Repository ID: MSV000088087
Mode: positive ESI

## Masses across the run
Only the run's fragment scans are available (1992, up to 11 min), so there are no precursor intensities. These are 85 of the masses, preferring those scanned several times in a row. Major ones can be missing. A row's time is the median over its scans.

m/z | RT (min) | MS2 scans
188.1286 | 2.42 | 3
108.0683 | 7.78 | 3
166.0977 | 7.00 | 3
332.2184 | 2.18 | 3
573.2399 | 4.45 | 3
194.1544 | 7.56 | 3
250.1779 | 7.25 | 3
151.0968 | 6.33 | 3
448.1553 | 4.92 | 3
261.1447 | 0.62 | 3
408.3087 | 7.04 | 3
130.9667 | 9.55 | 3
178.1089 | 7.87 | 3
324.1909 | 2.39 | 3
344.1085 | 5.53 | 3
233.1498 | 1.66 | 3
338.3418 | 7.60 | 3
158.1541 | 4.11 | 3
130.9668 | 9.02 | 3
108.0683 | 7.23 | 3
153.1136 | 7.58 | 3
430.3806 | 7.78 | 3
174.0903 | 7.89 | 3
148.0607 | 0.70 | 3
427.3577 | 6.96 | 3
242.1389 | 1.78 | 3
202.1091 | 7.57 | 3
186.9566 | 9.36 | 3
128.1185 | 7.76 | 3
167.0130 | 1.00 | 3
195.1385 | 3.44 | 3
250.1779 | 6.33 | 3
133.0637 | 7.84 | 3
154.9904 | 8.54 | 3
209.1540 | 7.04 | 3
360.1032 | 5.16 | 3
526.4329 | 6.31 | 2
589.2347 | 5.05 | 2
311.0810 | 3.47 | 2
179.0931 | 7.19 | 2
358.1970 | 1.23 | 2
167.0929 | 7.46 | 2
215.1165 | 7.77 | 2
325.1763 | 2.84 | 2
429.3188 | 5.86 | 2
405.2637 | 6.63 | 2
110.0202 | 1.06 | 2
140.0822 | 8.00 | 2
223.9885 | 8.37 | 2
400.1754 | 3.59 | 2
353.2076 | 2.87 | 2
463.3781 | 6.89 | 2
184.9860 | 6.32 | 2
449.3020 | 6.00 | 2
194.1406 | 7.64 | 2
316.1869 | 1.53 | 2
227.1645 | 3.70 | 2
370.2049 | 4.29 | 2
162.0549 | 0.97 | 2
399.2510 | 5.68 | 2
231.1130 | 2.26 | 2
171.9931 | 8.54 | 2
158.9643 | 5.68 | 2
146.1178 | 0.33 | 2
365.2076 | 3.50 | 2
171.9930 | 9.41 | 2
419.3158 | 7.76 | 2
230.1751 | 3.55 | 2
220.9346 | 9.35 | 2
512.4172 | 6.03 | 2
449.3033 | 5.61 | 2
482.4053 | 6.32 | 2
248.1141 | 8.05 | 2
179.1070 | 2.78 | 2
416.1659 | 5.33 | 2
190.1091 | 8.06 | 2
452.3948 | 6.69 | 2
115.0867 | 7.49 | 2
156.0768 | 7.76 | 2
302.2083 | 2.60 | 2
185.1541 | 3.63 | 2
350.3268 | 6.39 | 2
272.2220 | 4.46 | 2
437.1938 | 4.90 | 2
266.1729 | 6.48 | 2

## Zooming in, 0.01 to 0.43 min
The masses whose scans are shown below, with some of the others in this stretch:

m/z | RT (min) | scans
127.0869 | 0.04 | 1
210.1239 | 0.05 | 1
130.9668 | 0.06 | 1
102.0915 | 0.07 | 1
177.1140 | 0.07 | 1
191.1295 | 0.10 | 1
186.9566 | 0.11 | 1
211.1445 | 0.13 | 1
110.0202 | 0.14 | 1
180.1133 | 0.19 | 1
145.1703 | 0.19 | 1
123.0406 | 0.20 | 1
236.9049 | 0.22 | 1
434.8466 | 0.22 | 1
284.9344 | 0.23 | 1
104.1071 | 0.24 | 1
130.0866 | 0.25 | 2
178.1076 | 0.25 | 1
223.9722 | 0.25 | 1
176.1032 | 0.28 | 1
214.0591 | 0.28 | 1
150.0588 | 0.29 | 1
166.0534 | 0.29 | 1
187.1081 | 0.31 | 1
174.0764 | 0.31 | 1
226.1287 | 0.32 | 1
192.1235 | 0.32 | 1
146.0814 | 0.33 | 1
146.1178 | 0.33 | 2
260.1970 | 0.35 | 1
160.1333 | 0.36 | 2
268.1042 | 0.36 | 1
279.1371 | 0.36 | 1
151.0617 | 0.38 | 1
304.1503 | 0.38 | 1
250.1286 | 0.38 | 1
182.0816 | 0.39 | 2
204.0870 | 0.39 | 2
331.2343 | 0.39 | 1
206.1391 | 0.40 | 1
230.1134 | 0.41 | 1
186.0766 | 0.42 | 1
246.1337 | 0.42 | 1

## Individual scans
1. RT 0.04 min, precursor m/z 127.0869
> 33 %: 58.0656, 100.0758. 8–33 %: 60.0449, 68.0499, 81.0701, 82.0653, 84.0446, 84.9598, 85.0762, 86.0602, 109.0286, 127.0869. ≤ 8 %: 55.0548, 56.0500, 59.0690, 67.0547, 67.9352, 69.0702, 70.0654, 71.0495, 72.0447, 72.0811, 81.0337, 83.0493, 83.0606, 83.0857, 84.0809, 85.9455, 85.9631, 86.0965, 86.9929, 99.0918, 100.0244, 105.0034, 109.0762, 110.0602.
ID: C6H11N2O+; most likely C6H10N2O as [M+H]+. No structure assigned.
Peak formulas, by exact mass:
127.0869 C6H11N2O+ (precursor)
110.0602 C6H8NO+ loss of NH3
109.0762 C6H9N2+ loss of H2O
100.0758 C5H10NO+ loss of HCN
99.0918 C5H11N2+ loss of CO
86.0602 C4H8NO+ loss of C2H3N
85.0762 C4H9N2+ loss of C2H2O
84.0446 C4H6NO+ loss of C2H5N
83.0606 C4H7N2+ loss of C2H4O
83.0493 C5H7O+ loss of CH4N2
82.0653 C5H8N+ loss of CH3NO
81.0337 C5H5O+ loss of CH6N2
72.0811 C4H10N+ loss of C2HNO
71.0495 C4H7O+ loss of C2H4N2
69.0702 C5H9+ loss of CH2N2O
68.0499 C4H6N+ loss of C2H5NO
60.0449 C2H6NO+ loss of C4H5N
58.0656 C3H8N+ loss of C3H3NO
56.0500 C3H6N+ loss of C3H5NO
55.0548 C4H7+ loss of C2H4N2O

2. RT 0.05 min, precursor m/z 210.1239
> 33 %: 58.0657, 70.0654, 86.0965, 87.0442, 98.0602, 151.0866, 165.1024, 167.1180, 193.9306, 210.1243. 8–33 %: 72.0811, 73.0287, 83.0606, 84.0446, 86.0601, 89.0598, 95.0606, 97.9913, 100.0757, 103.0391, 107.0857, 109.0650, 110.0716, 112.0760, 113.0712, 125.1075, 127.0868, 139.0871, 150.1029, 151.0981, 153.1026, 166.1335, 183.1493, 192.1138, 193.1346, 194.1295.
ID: Ion formula probably C10H16N3O2+.
Peak formulas, by exact mass:
210.1243 C10H16N3O2+ (precursor)
192.1138 C10H14N3O+ loss of H2O
167.1180 C9H15N2O+ loss of HNCO
166.1335 C9H16N3+ loss of CO2
165.1024 C9H13N2O+ loss of CH3NO
153.1026 C8H13N2O+ loss of C2H3NO
151.0866 C8H11N2O+ loss of C2H5NO
150.1029 C8H12N3+ loss of C2H4O2
139.0871 C7H11N2O+ loss of C3H5NO
127.0868 C6H11N2O+ loss of C4H5NO
125.1075 C7H13N2+ loss of C3H3NO2
113.0712 C5H9N2O+ loss of C5H7NO
112.0760 C6H10NO+ loss of C4H6N2O
110.0716 C5H8N3+
109.0650 C7H9O+
107.0857 C8H11+
100.0757 C5H10NO+
98.0602 C5H8NO+
95.0606 C5H7N2+
87.0442 C4H7O2+
86.0965 C5H12N+
86.0601 C4H8NO+
84.0446 C4H6NO+
83.0606 C4H7N2+
73.0287 C3H5O2+
72.0811 C4H10N+
70.0654 C4H8N+
58.0657 C3H8N+

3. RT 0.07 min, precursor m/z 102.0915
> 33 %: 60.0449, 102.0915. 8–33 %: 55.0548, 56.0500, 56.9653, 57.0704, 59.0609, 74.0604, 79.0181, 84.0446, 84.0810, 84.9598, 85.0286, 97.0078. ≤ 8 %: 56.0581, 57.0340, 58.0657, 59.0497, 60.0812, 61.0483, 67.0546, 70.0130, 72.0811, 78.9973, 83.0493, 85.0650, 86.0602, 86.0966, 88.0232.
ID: Ion formula C5H12NO+; adduct and structure open.
Peak formulas, by exact mass:
102.0915 C5H12NO+ (precursor)
85.0650 C5H9O+ loss of NH3
84.0810 C5H10N+ loss of H2O
74.0604 C3H8NO+ loss of C2H4
60.0449 C2H6NO+ loss of C3H6
59.0497 C3H7O+ loss of C2H5N
58.0657 C3H8N+ loss of C2H4O
57.0704 C4H9+ loss of CH3NO
57.0340 C3H5O+ loss of C2H7N
56.0500 C3H6N+ loss of C2H6O
55.0548 C4H7+ loss of CH5NO

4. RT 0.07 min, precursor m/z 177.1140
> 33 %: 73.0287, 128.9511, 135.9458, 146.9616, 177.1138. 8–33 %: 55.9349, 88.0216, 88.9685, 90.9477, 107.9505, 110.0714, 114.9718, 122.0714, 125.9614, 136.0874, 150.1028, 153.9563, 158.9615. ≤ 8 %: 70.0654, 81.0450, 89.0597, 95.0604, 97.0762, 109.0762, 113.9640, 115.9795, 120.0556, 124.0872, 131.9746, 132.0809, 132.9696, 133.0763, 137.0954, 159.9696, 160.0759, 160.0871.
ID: Ion formula probably C9H13N4+. This ion alone may not settle the call. Some main peaks are unassigned, so the spectrum may be mixed.

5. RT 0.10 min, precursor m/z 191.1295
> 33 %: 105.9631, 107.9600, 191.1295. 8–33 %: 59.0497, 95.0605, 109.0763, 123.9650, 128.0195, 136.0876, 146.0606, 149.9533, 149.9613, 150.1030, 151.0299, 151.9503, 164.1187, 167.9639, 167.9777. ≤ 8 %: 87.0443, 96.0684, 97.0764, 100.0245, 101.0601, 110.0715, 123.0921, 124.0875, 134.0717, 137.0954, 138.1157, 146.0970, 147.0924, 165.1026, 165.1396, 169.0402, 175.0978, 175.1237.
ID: Losses from the precursor: HCN to 164.1187. Low-mass fragments fit 164.1187 C9H14N3+, 150.1030 C8H12N3+, 147.0924 C9H11N2+, 146.0970 C10H12N+, 136.0876 C7H10N3+, 134.0717 C7H8N3+, 124.0875 C6H10N3+, 123.0921 C7H11N2+, 110.0715 C5H8N3+, 109.0763 C6H9N2+, 101.0601 C5H9O2+, 97.0764 C5H9N2+, 95.0605 C5H7N2+, 87.0443 C4H7O2+, 59.0497 C3H7O+. No formula scored well. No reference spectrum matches.

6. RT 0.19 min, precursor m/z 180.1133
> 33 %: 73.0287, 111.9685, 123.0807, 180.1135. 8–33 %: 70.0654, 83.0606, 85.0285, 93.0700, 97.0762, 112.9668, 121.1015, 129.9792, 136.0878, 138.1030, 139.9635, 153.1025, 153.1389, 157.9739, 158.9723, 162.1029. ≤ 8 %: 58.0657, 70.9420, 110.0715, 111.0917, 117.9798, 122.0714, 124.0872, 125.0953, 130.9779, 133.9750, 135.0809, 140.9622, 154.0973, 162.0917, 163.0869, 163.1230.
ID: Ion formula probably C9H14N3O+. This spectrum alone may not be enough to confirm it. Some main peaks are unassigned, so the spectrum may be mixed.

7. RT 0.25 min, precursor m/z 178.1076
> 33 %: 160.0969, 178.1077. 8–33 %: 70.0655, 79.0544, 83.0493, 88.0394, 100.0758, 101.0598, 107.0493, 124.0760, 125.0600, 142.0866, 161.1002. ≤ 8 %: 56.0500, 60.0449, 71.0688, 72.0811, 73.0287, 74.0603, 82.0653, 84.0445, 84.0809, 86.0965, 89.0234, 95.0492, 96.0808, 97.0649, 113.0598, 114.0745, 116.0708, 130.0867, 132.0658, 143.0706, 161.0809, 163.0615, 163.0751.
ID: C7H16NO4+; most likely C7H15NO4 as [M+H]+. No structure assigned.
Peak formulas, by exact mass:
178.1077 C7H16NO4+ (precursor)
161.0809 C7H13O4+ loss of NH3
160.0969 C7H14NO3+ loss of H2O
143.0706 C7H11O3+ loss of H2O + NH3
142.0866 C7H12NO2+ loss of 2 H2O
132.0658 C5H10NO3+ loss of C2H6O
125.0600 C7H9O2+ loss of 2 H2O + NH3
124.0760 C7H10NO+ loss of 3 H2O
116.0708 C5H10NO2+ loss of C2H6O2
113.0598 C6H9O2+
107.0493 C7H7O+
101.0598 C5H9O2+ loss of C2H7NO2
100.0758 C5H10NO+ loss of C2H6O3
97.0649 C6H9O+
96.0808 C6H10N+
95.0492 C6H7O+
89.0234 C3H5O3+ loss of C4H11NO
88.0394 C3H6NO2+ loss of C4H10O2
86.0965 C5H12N+ loss of C2H4O4
84.0809 C5H10N+ loss of C2H6O4
84.0445 C4H6NO+
83.0493 C5H7O+
82.0653 C5H8N+
79.0544 C6H7+
74.0603 C3H8NO+
72.0811 C4H10N+
70.0655 C4H8N+
60.0449 C2H6NO+
56.0500 C3H6N+

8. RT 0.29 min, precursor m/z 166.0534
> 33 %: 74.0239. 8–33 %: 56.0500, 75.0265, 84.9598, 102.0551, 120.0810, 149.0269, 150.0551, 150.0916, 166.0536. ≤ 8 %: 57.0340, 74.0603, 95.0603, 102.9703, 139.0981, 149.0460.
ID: Formula C5H11NO3S, ion [M+H]+. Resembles Methionine sulfoxide (CS(=O)CCC(N)C(=O)O) but not peak for peak; possibly an isomer. Compound class: Carboxylic acids and derivatives.
Peak formulas, by exact mass:
166.0536 C5H12NO3S+ (precursor)
149.0269 C5H9O3S+ loss of NH3
102.0551 C4H8NO2+ loss of CH4OS
74.0603 C3H8NO+ loss of C2H4O2S
74.0239 C2H4NO2+ loss of C3H8OS
56.0500 C3H6N+

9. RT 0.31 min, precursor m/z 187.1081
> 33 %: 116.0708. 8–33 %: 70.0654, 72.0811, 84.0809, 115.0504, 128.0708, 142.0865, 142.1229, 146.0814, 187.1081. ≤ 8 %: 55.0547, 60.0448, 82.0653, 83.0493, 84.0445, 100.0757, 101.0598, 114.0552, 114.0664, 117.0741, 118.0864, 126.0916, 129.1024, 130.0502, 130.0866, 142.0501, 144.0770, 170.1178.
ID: C8H15N2O3+; most likely C8H14N2O3 as [M+H]+. No structure assigned. Class: Carboxylic acids and derivatives.
Candidates for C8H14N2O3 [M+H]+, with the chance of each:
Alanyl-proline, CC(N)C(=O)N1CCCC1C(=O)O (47%)
1-[2-(methylamino)acetyl]pyrrolidine-2-carboxylic acid, CNCC(=O)N1CCCC1C(=O)O (4%)
none of these (49%)
Peak formulas, by exact mass:
187.1081 C8H15N2O3+ (precursor)
146.0814 C6H12NO3+ loss of C2H3N
142.0865 C7H12NO2+ loss of CH3NO
130.0502 C5H8NO3+ loss of C3H7N
129.1024 C6H13N2O+ loss of C2H2O2
128.0708 C6H10NO2+ loss of C2H5NO
126.0916 C7H12NO+ loss of CH3NO2
116.0708 C5H10NO2+ loss of C3H5NO
115.0504 C4H7N2O2+ loss of C4H8O
100.0757 C5H10NO+ loss of C3H5NO2
84.0809 C5H10N+
84.0445 C4H6NO+
72.0811 C4H10N+
70.0654 C4H8N+

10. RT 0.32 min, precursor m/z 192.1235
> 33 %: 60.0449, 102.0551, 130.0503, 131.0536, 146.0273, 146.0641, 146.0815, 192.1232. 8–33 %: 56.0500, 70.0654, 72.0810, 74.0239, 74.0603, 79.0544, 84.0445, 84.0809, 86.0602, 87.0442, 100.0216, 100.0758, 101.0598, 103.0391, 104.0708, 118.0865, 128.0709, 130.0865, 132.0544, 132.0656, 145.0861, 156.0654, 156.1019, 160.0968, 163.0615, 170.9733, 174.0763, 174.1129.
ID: C8H18NO4+; most likely C8H17NO4 as [M+H]+. No structure assigned.
Candidates for C8H17NO4 [M+H]+, with the chance of each:
CC(C)C(NC(C)C(O)O)C(=O)O (16%)
none of these (84%)
Peak formulas, by exact mass:
192.1232 C8H18NO4+ (precursor)
174.1129 C8H16NO3+ loss of H2O
160.0968 C7H14NO3+ loss of CH4O
156.1019 C8H14NO2+ loss of 2 H2O
146.0815 C6H12NO3+ loss of C2H6O
145.0861 C7H13O3+ loss of CH5NO
132.0656 C5H10NO3+ loss of C3H8O
130.0865 C6H12NO2+ loss of C2H6O2
130.0503 C5H8NO3+
128.0709 C6H10NO2+
118.0865 C5H12NO2+ loss of C3H6O2
104.0708 C4H10NO2+ loss of C4H8O2
103.0391 C4H7O3+ loss of C4H11NO
102.0551 C4H8NO2+ loss of C4H10O2
101.0598 C5H9O2+ loss of C3H9NO2
100.0758 C5H10NO+ loss of C3H8O3
87.0442 C4H7O2+
86.0602 C4H8NO+
84.0809 C5H10N+
84.0445 C4H6NO+
79.0544 C6H7+
74.0603 C3H8NO+
74.0239 C2H4NO2+
72.0810 C4H10N+
70.0654 C4H8N+
60.0449 C2H6NO+
56.0500 C3H6N+

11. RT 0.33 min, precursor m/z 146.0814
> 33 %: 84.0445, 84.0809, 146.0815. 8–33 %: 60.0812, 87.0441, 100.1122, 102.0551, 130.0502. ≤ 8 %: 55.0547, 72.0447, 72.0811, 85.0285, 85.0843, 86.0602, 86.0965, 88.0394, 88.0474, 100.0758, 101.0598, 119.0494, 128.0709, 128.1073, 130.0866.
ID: Ion formula C6H12NO3+; adduct and structure open.
Peak formulas, by exact mass:
146.0815 C6H12NO3+ (precursor)
130.0502 C5H8NO3+ loss of CH4
128.0709 C6H10NO2+ loss of H2O
102.0551 C4H8NO2+ loss of C2H4O
101.0598 C5H9O2+ loss of CH3NO
100.0758 C5H10NO+ loss of CH2O2
88.0394 C3H6NO2+ loss of C3H6O
87.0441 C4H7O2+ loss of C2H5NO
84.0809 C5H10N+ loss of CH2O3
84.0445 C4H6NO+ loss of C2H6O2
72.0447 C3H6NO+ loss of C3H6O2
60.0812 C3H10N+ loss of C3H2O3

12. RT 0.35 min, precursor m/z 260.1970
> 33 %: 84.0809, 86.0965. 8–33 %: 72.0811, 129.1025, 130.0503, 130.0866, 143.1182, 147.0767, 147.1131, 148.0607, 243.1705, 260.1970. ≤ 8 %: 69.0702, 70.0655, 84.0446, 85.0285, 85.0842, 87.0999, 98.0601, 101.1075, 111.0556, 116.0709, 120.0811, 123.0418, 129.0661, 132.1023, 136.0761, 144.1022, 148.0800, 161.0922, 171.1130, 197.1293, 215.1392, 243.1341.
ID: C12H26N3O3+; most likely C12H25N3O3 as [M+H]+. No structure assigned. Class: Carboxylic acids and derivatives.
Candidates for C12H25N3O3 [M+H]+, with the chance of each:
isoleucyl-lysine, CCC(C)C(N)C(=O)NC(CCCCN)C(=O)O (17%)
leucyllysine, CC(C)CC(N)C(=O)NC(CCCCN)C(=O)O (10%)
H-Lys-Leu-OH, CC(C)CC(NC(=O)C(N)CCCCN)C(=O)O (4%)
Lysyl-Isoleucine, CCC(C)C(NC(=O)C(N)CCCCN)C(=O)O (4%)
none of these (65%)
Peak formulas, by exact mass:
260.1970 C12H26N3O3+ (precursor)
243.1705 C12H23N2O3+ loss of NH3
215.1392 C10H19N2O3+ loss of C2H7N
171.1130 C8H15N2O2+ loss of C4H11NO
147.1131 C6H15N2O2+
147.0767 C5H11N2O3+
143.1182 C7H15N2O+
132.1023 C6H14NO2+
130.0866 C6H12NO2+
130.0503 C5H8NO3+
129.1025 C6H13N2O+
86.0965 C5H12N+
84.0809 C5H10N+
84.0446 C4H6NO+
72.0811 C4H10N+
70.0655 C4H8N+

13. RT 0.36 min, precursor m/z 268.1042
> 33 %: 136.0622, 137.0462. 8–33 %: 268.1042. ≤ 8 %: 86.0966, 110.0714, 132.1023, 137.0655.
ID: [M+H]+ of C10H13N5O4, probably Adenosine, Nc1ncnc2c1ncn2C1OC(CO)C(O)C1O. Class: Purine nucleosides.
Candidates for C10H13N5O4 [M+H]+, with the chance of each:
Adenosine, Nc1ncnc2c1ncn2C1OC(CO)C(O)C1O (70%)
none of these (30%)
Peak formulas, by exact mass:
268.1042 C10H14N5O4+ (precursor)
137.0462 C5H5N4O+
136.0622 C5H6N5+ protonated adenine

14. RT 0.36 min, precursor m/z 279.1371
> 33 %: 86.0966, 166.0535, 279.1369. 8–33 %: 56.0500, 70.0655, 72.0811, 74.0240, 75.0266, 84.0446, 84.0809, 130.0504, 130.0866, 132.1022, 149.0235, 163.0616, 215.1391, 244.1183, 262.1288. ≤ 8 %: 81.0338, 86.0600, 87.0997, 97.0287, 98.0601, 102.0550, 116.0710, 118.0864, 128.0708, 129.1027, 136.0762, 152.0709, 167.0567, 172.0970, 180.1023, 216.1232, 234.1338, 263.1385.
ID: C11H23N2O4S+; most likely C11H22N2O4S as [M+H]+. No structure assigned. Class: Carboxylic acids and derivatives.
Peak formulas, by exact mass:
279.1369 C11H23N2O4S+ (precursor)
216.1232 C10H18NO4+ loss of CH5NS
215.1391 C10H19N2O3+ loss of CH4OS
180.1023 C10H14NO2+
172.0970 C8H14NO3+
166.0535 C5H12NO3S+
152.0709 C8H10NO2+
149.0235 C8H5O3+
132.1022 C6H14NO2+
130.0866 C6H12NO2+
130.0504 C5H8NO3+
129.1027 C6H13N2O+
128.0708 C6H10NO2+
118.0864 C5H12NO2+
116.0710 C5H10NO2+
102.0550 C4H8NO2+
98.0601 C5H8NO+
97.0287 C5H5O2+
86.0966 C5H12N+
86.0600 C4H8NO+
84.0809 C5H10N+
84.0446 C4H6NO+
81.0338 C5H5O+
75.0266 C3H7S+
74.0240 C2H4NO2+
72.0811 C4H10N+
70.0655 C4H8N+
56.0500 C3H6N+

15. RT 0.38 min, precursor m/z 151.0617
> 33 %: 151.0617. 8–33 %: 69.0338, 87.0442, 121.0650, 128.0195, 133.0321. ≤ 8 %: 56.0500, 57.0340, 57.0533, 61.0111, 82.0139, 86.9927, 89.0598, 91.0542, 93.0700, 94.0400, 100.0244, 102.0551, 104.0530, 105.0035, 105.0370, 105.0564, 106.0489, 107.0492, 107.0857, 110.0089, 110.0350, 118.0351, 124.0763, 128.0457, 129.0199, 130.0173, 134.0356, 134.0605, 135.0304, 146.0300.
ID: Ion formula C5H12NO2S+; adduct and structure open. Class: Carboxylic acids and derivatives. The selected precursor is its M+1 isotope peak.

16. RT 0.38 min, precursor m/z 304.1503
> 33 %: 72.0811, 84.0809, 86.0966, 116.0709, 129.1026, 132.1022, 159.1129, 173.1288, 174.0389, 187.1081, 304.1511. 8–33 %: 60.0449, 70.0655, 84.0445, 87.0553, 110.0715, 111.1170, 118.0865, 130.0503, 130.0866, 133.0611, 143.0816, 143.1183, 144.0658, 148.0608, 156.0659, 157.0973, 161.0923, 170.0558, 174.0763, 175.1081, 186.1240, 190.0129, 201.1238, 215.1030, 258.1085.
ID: C12H22N3O6+; most likely C12H21N3O6 as [M+H]+. No structure assigned.
Peak formulas, by exact mass:
304.1511 C12H22N3O6+ (precursor)
258.1085 C10H16N3O5+ loss of C2H6O
215.1030 C9H15N2O4+ loss of C3H7NO2
201.1238 C9H17N2O3+
187.1081 C8H15N2O3+
186.1240 C8H16N3O2+
175.1081 C7H15N2O3+
174.0763 C7H12NO4+
173.1288 C8H17N2O2+
170.0558 C6H8N3O3+
161.0923 C6H13N2O3+
159.1129 C7H15N2O2+
157.0973 C7H13N2O2+
156.0659 C7H10NO3+
148.0608 C5H10NO4+
144.0658 C6H10NO3+
143.1183 C7H15N2O+
143.0816 C6H11N2O2+
133.0611 C4H9N2O3+
132.1022 C6H14NO2+
130.0866 C6H12NO2+
130.0503 C5H8NO3+
129.1026 C6H13N2O+
118.0865 C5H12NO2+
116.0709 C5H10NO2+
111.1170 C8H15+
110.0715 C5H8N3+
87.0553 C3H7N2O+
86.0966 C5H12N+
84.0809 C5H10N+
84.0445 C4H6NO+
72.0811 C4H10N+
70.0655 C4H8N+
60.0449 C2H6NO+

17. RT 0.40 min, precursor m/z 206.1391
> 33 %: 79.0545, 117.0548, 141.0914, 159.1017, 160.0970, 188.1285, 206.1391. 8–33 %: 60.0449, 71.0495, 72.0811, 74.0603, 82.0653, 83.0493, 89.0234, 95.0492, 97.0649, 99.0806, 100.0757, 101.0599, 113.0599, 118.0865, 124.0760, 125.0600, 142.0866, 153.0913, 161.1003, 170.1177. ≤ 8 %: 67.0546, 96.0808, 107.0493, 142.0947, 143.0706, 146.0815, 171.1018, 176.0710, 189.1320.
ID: C9H20NO4+; most likely C9H19NO4 as [M+H]+. No structure assigned.
Candidates for C9H19NO4 [M+H]+, with the chance of each:
CCOC(=O)CC(O)CC(O)CCN (in silico) (10%)
none of these (90%)
Peak formulas, by exact mass:
206.1391 C9H20NO4+ (precursor)
188.1285 C9H18NO3+ loss of H2O
171.1018 C9H15O3+ loss of H2O + NH3
170.1177 C9H16NO2+ loss of 2 H2O
160.0970 C7H14NO3+ loss of C2H6O
159.1017 C8H15O3+ loss of CH5NO
153.0913 C9H13O2+ loss of 2 H2O + NH3
146.0815 C6H12NO3+ loss of C3H8O
143.0706 C7H11O3+
142.0866 C7H12NO2+
141.0914 C8H13O2+
125.0600 C7H9O2+
124.0760 C7H10NO+
118.0865 C5H12NO2+ loss of C4H8O2
117.0548 C5H9O3+ loss of C4H11NO
113.0599 C6H9O2+
107.0493 C7H7O+
101.0599 C5H9O2+
100.0757 C5H10NO+
99.0806 C6H11O+
97.0649 C6H9O+
96.0808 C6H10N+
95.0492 C6H7O+
89.0234 C3H5O3+
83.0493 C5H7O+
82.0653 C5H8N+
79.0545 C6H7+
74.0603 C3H8NO+
72.0811 C4H10N+
71.0495 C4H7O+
67.0546 C5H7+
60.0449 C2H6NO+

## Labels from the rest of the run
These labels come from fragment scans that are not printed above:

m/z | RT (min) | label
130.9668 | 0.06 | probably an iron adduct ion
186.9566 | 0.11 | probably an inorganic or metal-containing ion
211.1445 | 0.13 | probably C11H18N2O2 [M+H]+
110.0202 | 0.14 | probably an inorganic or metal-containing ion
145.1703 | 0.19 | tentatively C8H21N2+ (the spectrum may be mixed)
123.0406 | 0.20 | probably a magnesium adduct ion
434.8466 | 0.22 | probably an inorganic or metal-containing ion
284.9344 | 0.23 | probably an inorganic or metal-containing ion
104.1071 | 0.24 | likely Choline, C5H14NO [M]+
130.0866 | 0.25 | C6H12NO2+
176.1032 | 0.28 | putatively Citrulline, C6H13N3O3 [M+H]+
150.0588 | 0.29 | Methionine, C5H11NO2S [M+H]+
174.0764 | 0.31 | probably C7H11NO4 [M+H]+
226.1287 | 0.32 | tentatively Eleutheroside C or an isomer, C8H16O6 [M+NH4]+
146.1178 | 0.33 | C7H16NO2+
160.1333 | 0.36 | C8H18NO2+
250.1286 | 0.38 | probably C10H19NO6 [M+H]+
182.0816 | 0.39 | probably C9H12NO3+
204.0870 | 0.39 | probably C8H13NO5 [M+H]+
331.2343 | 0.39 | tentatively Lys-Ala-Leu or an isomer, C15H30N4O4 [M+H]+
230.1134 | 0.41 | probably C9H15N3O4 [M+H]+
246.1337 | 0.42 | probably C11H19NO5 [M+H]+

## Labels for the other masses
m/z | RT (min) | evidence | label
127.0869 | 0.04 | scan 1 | probably C6H10N2O [M+H]+
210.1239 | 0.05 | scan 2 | tentatively C10H16N3O2+
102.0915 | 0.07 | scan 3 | C5H12NO+
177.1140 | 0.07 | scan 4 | tentatively C9H13N4+ (the spectrum may be mixed)
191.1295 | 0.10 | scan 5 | unknown
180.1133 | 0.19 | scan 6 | tentatively C9H14N3O+ (the spectrum may be mixed)
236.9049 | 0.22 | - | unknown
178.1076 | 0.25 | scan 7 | probably C7H15NO4 [M+H]+
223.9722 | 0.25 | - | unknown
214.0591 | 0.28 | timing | probably [M+K]+ of the molecule that gives 176.1032 (putatively Citrulline)
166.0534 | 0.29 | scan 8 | tentatively Methionine sulfoxide or an isomer, C5H11NO3S [M+H]+
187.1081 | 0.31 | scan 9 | probably C8H14N2O3 [M+H]+
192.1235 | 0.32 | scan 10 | probably C8H17NO4 [M+H]+
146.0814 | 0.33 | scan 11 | C6H12NO3+
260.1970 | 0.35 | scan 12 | probably C12H25N3O3 [M+H]+
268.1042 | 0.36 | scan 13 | likely Adenosine, C10H13N5O4 [M+H]+
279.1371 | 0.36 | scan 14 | probably C11H22N2O4S [M+H]+
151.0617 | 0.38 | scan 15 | perhaps an isotope peak of C5H12NO2S+
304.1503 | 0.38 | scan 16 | probably C12H21N3O6 [M+H]+
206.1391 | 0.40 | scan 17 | probably C9H19NO4 [M+H]+
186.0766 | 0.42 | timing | probably [M+H-H2O]+ of the molecule that gives 204.0870 (C8H13NO5)

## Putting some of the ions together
- At 0.28 min, 2 masses probably come from one molecule, putatively Citrulline (C6H13N3O3): 176.1032 [M+H]+ and 214.0591 [M+K]+.
- At 0.39 min, 2 masses probably come from one molecule, C8H13NO5: 204.0870 [M+H]+ and 186.0766 [M+H-H2O]+.